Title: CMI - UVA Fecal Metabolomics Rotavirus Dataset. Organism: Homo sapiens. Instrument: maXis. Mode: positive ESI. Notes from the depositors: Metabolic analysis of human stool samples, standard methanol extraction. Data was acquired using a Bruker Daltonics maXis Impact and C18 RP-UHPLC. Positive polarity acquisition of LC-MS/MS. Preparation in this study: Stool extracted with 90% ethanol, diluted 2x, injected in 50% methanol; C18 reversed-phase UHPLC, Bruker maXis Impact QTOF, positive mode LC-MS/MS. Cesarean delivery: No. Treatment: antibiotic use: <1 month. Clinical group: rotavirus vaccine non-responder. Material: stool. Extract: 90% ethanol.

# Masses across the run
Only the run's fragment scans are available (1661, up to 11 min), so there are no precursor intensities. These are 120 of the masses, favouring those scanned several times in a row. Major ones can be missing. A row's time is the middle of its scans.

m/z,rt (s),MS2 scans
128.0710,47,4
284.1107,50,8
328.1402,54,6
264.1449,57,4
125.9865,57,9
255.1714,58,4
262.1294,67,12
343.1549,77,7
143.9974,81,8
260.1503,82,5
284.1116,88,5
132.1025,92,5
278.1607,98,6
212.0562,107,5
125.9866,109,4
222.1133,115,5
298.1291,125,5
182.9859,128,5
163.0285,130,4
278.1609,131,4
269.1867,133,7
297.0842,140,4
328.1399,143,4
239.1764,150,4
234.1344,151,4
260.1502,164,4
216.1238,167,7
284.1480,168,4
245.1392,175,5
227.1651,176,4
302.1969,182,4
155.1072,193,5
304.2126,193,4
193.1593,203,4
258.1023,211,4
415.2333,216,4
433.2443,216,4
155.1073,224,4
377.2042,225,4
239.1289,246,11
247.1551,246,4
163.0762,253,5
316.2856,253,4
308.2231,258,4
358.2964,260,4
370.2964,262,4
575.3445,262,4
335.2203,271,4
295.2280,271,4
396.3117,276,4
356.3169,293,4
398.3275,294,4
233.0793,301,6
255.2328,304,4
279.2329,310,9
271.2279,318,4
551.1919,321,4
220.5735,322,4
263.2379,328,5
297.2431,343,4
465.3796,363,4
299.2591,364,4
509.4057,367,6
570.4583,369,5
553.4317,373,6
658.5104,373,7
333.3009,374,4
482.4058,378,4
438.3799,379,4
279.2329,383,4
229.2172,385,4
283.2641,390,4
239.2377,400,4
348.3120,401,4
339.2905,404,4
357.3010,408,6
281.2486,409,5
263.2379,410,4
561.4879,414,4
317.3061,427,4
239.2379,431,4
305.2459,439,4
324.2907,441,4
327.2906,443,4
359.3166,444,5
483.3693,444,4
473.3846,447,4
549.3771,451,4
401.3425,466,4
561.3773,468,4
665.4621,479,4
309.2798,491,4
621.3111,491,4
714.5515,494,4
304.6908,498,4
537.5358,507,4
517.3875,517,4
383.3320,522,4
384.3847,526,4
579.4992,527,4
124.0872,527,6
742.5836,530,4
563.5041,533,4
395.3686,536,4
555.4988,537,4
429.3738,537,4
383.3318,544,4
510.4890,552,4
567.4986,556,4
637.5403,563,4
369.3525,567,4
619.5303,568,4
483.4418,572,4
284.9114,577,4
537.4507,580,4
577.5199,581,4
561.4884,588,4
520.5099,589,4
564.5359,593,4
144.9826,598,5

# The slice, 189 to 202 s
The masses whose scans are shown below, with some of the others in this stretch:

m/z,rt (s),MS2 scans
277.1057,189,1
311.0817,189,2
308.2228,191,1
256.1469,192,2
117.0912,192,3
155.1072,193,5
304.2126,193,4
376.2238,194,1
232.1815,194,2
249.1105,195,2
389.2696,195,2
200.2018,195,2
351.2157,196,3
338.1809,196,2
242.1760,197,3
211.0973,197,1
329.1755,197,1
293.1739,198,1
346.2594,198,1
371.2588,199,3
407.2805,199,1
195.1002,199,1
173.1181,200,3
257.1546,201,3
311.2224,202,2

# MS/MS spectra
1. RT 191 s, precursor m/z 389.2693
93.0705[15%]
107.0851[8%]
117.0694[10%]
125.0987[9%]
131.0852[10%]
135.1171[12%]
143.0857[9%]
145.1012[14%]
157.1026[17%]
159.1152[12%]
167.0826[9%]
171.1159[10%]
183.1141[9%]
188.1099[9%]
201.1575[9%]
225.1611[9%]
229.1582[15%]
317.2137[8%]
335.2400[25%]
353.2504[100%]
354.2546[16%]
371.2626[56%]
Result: The ion is C24H37O4+.

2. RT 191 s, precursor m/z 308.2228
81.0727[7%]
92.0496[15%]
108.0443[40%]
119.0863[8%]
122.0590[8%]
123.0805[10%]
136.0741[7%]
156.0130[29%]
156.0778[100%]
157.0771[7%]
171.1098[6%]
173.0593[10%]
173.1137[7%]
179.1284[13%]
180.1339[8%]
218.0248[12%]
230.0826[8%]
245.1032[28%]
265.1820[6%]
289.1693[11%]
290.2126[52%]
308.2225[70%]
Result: Ion C18H30NO3+, likely [M+H]+ of C18H29NO3; structure open. Estimated probability 0.88.
Peak assignments: m/z 92.0496 C6H6N+; m/z 108.0443 C6H6NO+; m/z 119.0863 C9H11+; m/z 123.0805 C8H11O+; m/z 290.2126 C18H28NO2+ (loss of H2O); m/z 308.2225 C18H30NO3+ precursor

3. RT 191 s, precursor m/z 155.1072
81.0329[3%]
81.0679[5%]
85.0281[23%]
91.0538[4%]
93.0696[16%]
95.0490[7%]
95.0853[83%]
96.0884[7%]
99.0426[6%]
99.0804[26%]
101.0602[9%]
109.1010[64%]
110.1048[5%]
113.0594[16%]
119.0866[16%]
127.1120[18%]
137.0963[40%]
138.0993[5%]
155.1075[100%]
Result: The ion is C9H15O2+. Estimated probability 1.00.
Peak assignments: m/z 81.0329 C5H5O+ (loss of C4H10O); m/z 85.0281 C4H5O2+ (loss of C5H10); m/z 91.0538 C7H7+; m/z 93.0696 C7H9+ (loss of C2H6O2); m/z 95.0490 C6H7O+ (loss of C3H8O); m/z 95.0853 C7H11+ (loss of C2H4O2); m/z 99.0804 C6H11O+ (loss of C3H4O); m/z 101.0602 C5H9O2+ (loss of C4H6); m/z 109.1010 C8H13+ (loss of CH2O2); m/z 113.0594 C6H9O2+ (loss of C3H6); m/z 119.0866 C9H11+ (loss of 2 H2O); m/z 127.1120 C8H15O+ (loss of CO); m/z 137.0963 C9H13O+ (loss of H2O); m/z 155.1075 C9H15O2+ precursor

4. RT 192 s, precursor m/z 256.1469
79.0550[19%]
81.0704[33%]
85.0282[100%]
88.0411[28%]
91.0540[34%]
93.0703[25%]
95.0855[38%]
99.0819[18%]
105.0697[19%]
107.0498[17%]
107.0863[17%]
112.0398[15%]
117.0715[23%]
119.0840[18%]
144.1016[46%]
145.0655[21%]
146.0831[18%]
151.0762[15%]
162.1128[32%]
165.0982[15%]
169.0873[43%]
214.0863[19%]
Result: Low-mass fragments fit 107.0863 C8H11+, 107.0498 C7H7O+, 105.0697 C8H9+, 95.0855 C7H11+, 93.0703 C7H9+, 91.0540 C7H7+, 81.0704 C6H9+, 79.0550 C6H7+. Commonly read as 91.0540 (benzyl or tropylium), though other structures fit.

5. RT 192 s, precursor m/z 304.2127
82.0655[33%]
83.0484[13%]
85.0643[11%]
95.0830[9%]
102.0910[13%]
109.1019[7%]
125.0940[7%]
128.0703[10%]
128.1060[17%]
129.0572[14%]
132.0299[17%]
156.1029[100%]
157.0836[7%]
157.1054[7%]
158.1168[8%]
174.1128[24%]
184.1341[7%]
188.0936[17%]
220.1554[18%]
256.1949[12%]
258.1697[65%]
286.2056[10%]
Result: Ion C15H30NO5+, likely [M+H]+ of C15H29NO5; structure open. Estimated probability 0.86.
Peak assignments: m/z 82.0655 C5H8N+; m/z 83.0484 C5H7O+; m/z 85.0643 C5H9O+; m/z 102.0910 C5H12NO+; m/z 109.1019 C8H13+; m/z 128.0703 C6H10NO2+; m/z 129.0572 C9H7N+•; m/z 132.0299 C4H6NO4+; m/z 156.1029 C8H14NO2+; m/z 158.1168 C8H16NO2+; m/z 174.1128 C8H16NO3+; m/z 184.1341 C10H18NO2+; m/z 220.1554 C10H22NO4+ (loss of C5H8O); m/z 258.1697 C13H24NO4+ (loss of C2H6O)

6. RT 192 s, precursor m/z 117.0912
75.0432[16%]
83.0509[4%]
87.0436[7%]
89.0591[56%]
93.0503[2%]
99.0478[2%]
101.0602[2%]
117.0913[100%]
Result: Ion C6H13O2+, likely [M+H]+ of C6H12O2; structure open. A better scan would help confirm this. Estimated probability 0.90.
Possible structures for C6H12O2 [M+H]+ (probability): 0.40 Butyl acetate, CCCCOC(C)=O; 0.10 ethyl butanoate, CCCC(=O)OCC; 0.07 3-butyldioxetane, CCCCC1COO1; 0.43 something else
Peak assignments: m/z 75.0432 C3H7O2+ (loss of C3H6); m/z 87.0436 C4H7O2+ (loss of C2H6); m/z 89.0591 C4H9O2+ (loss of C2H4); m/z 101.0602 C5H9O2+ (loss of CH4); m/z 117.0913 C6H13O2+ precursor

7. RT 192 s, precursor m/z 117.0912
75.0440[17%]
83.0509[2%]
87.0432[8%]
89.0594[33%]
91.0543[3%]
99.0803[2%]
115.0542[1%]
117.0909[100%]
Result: Ion C6H13O2+, likely [M+H]+ of C6H12O2; structure open. Estimated probability 0.98.
Possible structures for C6H12O2 [M+H]+ (probability): 0.37 hexanoate, CCCCCC(=O)O; 0.07 4-Methylvaleric acid, CC(C)CCC(=O)O; 0.04 2-Methylvaleric Acid, CCCC(C)C(=O)O; 0.03 2,2-dimethylbutyric acid, CCC(C)(C)C(=O)O; 0.03 2-ethylbutyric acid, CCC(CC)C(=O)O; 0.46 something else
Peak assignments: m/z 75.0440 C3H7O2+ (loss of C3H6); m/z 87.0432 C4H7O2+ (loss of C2H6); m/z 89.0594 C4H9O2+ (loss of C2H4); m/z 99.0803 C6H11O+ (loss of H2O); m/z 117.0909 C6H13O2+ precursor

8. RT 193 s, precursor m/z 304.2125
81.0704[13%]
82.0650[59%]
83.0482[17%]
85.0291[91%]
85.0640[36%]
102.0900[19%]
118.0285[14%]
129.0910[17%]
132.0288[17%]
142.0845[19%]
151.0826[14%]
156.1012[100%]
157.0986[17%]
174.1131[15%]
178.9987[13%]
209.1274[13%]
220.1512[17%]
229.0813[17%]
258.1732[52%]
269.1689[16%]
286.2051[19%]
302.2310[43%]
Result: Ion formula probably C15H30NO5+.

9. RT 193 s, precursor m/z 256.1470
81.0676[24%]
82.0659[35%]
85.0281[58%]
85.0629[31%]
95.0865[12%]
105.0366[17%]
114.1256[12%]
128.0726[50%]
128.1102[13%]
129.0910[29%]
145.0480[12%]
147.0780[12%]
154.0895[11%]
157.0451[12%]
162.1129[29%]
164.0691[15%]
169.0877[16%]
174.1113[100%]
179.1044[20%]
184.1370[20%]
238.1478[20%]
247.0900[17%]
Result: Low-mass fragments fit 82.0659 C5H8N+.

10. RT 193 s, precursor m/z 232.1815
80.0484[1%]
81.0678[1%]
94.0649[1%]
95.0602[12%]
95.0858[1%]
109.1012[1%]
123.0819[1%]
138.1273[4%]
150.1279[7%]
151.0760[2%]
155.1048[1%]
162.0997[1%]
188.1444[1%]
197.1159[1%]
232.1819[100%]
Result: Ion C14H22N3+, likely [M+H]+ of C14H21N3; structure open. Estimated probability 0.82.
Peak assignments: m/z 94.0649 C6H8N+; m/z 95.0602 C5H7N2+; m/z 95.0858 C7H11+; m/z 109.1012 C8H13+; m/z 138.1273 C9H16N+ (loss of C5H6N2); m/z 150.1279 C10H16N+ (loss of C4H6N2); m/z 188.1444 C13H18N+ (loss of CH4N2); m/z 232.1819 C14H22N3+ precursor

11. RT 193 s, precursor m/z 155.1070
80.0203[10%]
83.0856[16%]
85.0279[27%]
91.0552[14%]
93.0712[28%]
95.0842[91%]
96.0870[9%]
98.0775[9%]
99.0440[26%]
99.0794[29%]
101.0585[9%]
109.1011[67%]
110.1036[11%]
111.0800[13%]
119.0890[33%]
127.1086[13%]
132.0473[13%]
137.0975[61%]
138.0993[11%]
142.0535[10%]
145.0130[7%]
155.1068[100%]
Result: The ion is C9H15O2+. A better scan would help confirm this.

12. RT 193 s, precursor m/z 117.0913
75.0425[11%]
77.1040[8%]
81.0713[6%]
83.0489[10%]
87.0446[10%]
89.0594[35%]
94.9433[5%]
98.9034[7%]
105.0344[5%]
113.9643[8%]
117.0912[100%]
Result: Ion C6H13O2+, likely [M+H]+ of C6H12O2; structure open. Estimated probability 0.96.
Possible structures for C6H12O2 [M+H]+ (probability): 0.44 Butyl acetate, CCCCOC(C)=O; 0.11 ethyl butanoate, CCCC(=O)OCC; 0.08 3-butyldioxetane, CCCCC1COO1; 0.37 something else
Peak assignments: m/z 83.0489 C5H7O+; m/z 87.0446 C4H7O2+ (loss of C2H6); m/z 89.0594 C4H9O2+ (loss of C2H4); m/z 117.0912 C6H13O2+ precursor

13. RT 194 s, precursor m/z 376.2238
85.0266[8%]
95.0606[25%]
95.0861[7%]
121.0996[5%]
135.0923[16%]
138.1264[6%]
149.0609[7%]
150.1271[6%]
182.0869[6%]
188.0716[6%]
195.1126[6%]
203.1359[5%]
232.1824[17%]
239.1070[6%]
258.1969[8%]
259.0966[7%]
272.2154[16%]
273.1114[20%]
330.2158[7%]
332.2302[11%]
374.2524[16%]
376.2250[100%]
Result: Formula candidates: C20H30N3O4+ 0.56. The first would be C20H29N3O4 as [M+H]+. Assuming C20H30N3O4+: assigned product ions: 259.0966 C15H15O4+, 258.1969 C16H24N3+, 195.1126 C10H15N2O2+, 188.0716 C11H10NO2+, 150.1271 C10H16N+, 135.0923 C8H11N2+, 95.0861 C7H11+, 95.0606 C5H7N2+.

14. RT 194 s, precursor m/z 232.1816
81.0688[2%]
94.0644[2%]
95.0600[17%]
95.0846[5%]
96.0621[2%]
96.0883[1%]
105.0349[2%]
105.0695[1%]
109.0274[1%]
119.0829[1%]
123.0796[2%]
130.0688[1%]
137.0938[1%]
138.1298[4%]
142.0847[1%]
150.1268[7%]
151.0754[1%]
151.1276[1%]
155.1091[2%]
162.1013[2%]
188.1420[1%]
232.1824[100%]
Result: Ion formula probably C14H22N3+. A better scan would help confirm this.

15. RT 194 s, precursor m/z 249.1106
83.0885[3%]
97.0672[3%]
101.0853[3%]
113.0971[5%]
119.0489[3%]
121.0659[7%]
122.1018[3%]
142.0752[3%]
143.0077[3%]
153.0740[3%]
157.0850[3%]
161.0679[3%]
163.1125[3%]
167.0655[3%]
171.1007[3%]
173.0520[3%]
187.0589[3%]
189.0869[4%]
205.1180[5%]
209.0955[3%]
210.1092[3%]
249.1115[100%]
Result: Ion formula probably C12H18NaO4+. A better scan would help confirm this.

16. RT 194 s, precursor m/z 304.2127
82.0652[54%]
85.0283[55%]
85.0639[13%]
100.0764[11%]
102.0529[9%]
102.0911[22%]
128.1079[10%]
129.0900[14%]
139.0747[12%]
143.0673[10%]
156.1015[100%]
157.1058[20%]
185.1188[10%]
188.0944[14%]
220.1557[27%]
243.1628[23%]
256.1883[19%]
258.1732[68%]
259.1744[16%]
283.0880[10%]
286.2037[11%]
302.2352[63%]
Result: Ion C15H30NO5+, likely [M+H]+ of C15H29NO5; structure open. A better scan would help confirm this. Estimated probability 0.73.
Peak assignments: m/z 82.0652 C5H8N+; m/z 85.0283 C4H5O2+; m/z 85.0639 C5H9O+; m/z 100.0764 C5H10NO+; m/z 102.0911 C5H12NO+; m/z 128.1079 C7H14NO+; m/z 139.0747 C8H11O2+; m/z 156.1015 C8H14NO2+; m/z 220.1557 C10H22NO4+ (loss of C5H8O)

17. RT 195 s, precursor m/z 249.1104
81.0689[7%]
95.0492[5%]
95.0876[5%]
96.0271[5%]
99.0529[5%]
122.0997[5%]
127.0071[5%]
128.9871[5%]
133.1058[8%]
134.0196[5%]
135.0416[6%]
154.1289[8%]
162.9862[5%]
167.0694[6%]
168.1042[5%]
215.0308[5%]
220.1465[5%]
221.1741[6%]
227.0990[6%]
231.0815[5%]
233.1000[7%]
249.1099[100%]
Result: Ion formula probably C12H18NaO4+. A better scan would help confirm this.

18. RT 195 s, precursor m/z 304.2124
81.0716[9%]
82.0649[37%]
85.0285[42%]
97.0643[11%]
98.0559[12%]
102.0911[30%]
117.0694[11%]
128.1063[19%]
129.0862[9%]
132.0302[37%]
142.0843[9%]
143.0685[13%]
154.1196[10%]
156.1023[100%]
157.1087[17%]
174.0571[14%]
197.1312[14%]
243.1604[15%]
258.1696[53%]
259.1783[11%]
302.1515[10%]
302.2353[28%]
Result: Ion C15H30NO5+, likely [M+H]+ of C15H29NO5; structure open. Estimated probability 0.79.
Peak assignments: m/z 82.0649 C5H8N+; m/z 85.0285 C4H5O2+; m/z 97.0643 C6H9O+; m/z 102.0911 C5H12NO+; m/z 117.0694 C9H9+; m/z 128.1063 C7H14NO+; m/z 132.0302 C4H6NO4+; m/z 156.1023 C8H14NO2+; m/z 243.1604 C13H23O4+ (loss of C2H7NO); m/z 258.1696 C13H24NO4+ (loss of C2H6O)

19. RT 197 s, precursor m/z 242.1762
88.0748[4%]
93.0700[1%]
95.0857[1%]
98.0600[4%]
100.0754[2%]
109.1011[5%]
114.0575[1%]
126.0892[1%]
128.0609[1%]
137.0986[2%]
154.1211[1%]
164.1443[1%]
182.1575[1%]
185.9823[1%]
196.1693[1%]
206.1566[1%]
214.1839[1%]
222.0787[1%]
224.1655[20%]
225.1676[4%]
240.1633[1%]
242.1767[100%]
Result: The ion is C13H24NO3+. Estimated probability 0.96.
Peak assignments: m/z 88.0748 C4H10NO+; m/z 93.0700 C7H9+; m/z 95.0857 C7H11+; m/z 98.0600 C5H8NO+; m/z 100.0754 C5H10NO+; m/z 109.1011 C8H13+; m/z 164.1443 C11H18N+ (loss of C2H6O3); m/z 196.1693 C12H22NO+ (loss of CH2O2); m/z 224.1655 C13H22NO2+ (loss of H2O); m/z 242.1767 C13H24NO3+ precursor

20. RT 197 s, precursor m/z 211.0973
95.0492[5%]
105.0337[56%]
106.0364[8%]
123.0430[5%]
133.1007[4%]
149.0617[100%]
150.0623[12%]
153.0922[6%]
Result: The ion is C11H15O4+. A better scan would help confirm this. Much of the strong signal is not assigned to this ion.

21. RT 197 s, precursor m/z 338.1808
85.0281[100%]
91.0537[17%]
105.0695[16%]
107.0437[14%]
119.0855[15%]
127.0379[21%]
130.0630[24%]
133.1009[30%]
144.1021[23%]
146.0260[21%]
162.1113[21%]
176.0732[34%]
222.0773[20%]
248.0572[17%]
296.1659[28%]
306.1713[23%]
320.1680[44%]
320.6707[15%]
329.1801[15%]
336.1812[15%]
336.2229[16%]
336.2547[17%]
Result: Low-mass fragments fit 144.1021 C7H14NO2+, 133.1009 C10H13+, 119.0855 C9H11+, 105.0695 C8H9+, 91.0537 C7H7+, 85.0281 C4H5O2+. Commonly read as 91.0537 (benzyl or tropylium), though other structures fit.

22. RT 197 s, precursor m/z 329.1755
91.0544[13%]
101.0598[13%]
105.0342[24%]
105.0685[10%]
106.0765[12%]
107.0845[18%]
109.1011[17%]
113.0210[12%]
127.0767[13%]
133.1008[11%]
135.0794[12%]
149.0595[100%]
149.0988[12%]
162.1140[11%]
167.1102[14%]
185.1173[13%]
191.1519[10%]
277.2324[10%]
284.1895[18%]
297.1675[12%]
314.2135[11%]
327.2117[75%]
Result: Ion C20H25O4+, likely [M+H]+ of C20H24O4; structure open.

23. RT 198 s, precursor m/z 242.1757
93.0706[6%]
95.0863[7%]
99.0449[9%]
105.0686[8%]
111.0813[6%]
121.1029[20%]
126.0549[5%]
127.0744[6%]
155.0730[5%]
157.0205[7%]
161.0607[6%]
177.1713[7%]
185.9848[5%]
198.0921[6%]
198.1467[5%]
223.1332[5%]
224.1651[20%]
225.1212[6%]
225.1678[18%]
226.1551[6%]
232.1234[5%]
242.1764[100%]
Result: Ion formula probably C13H24NO3+.

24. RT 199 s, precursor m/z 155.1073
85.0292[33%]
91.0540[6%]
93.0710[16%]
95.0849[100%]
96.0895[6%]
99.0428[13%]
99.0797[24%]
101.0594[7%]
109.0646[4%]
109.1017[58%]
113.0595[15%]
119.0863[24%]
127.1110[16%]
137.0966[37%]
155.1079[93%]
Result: The ion is C9H15O2+. Estimated probability 1.00.
Peak assignments: m/z 85.0292 C4H5O2+ (loss of C5H10); m/z 91.0540 C7H7+; m/z 93.0710 C7H9+ (loss of C2H6O2); m/z 95.0849 C7H11+ (loss of C2H4O2); m/z 99.0797 C6H11O+ (loss of C3H4O); m/z 101.0594 C5H9O2+ (loss of C4H6); m/z 109.0646 C7H9O+ (loss of C2H6O); m/z 109.1017 C8H13+ (loss of CH2O2); m/z 113.0595 C6H9O2+ (loss of C3H6); m/z 119.0863 C9H11+ (loss of 2 H2O); m/z 127.1110 C8H15O+ (loss of CO); m/z 137.0966 C9H13O+ (loss of H2O); m/z 155.1079 C9H15O2+ precursor

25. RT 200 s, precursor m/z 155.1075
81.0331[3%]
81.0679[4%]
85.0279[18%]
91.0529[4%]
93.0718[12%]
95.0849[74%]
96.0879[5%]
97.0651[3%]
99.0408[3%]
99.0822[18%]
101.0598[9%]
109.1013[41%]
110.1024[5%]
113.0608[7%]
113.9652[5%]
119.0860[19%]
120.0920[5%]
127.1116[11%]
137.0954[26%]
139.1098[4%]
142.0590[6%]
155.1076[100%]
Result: Ion C9H15O2+, likely [M+H]+ of C9H14O2; structure open. Estimated probability 0.90.
Possible structures for C9H14O2 [M+H]+ (probability): 0.07 5-pent-1-enyloxolan-2-one, CCCC=CC1CCC(=O)O1; 0.04 5-(3-methylbut-1-enyl)oxolan-2-one, CC(C)C=CC1CCC(=O)O1; 0.89 something else
Peak assignments: m/z 81.0331 C5H5O+ (loss of C4H10O); m/z 85.0279 C4H5O2+ (loss of C5H10); m/z 95.0849 C7H11+ (loss of C2H4O2); m/z 97.0651 C6H9O+ (loss of C3H6O); m/z 101.0598 C5H9O2+ (loss of C4H6); m/z 109.1013 C8H13+ (loss of CH2O2); m/z 113.0608 C6H9O2+ (loss of C3H6); m/z 119.0860 C9H11+ (loss of 2 H2O); m/z 127.1116 C8H15O+ (loss of CO); m/z 137.0954 C9H13O+ (loss of H2O); m/z 155.1076 C9H15O2+ precursor

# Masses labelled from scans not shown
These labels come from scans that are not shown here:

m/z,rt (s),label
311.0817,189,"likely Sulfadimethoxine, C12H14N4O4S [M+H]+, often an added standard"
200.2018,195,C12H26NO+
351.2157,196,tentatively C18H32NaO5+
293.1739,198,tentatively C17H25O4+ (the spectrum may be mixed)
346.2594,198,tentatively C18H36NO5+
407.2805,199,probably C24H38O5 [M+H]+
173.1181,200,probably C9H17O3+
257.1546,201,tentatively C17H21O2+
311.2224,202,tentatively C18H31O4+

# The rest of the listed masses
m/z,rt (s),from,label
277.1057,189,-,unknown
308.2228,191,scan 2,probably C18H29NO3 [M+H]+
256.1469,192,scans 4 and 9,unknown
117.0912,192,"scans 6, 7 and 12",probably C6H12O2 [M+H]+
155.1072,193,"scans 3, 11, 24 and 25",probably C9H14O2 [M+H]+
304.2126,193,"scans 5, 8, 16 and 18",probably C15H29NO5 [M+H]+
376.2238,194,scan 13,unknown
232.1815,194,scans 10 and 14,probably C14H21N3 [M+H]+
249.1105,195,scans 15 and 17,tentatively C12H18NaO4+
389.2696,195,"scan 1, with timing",probably [M+H-H2O]+ of the molecule that gives 407.2805 (C24H38O5)
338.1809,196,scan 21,unknown
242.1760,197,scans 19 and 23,C13H24NO3+
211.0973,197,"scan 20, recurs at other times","probably C11H15O4+ (the spectrum may be mixed) (perhaps background, or a peak's tail)"
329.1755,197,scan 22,probably C20H24O4 [M+H]+
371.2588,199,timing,probably [M+H-2H2O]+ of the molecule that gives 407.2805 (C24H38O5)
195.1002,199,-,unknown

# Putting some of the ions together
- At 199 s, 3 masses probably come from one molecule, C24H38O5: 407.2805 [M+H]+, 389.2696 [M+H-H2O]+ and 371.2588 [M+H-2H2O]+.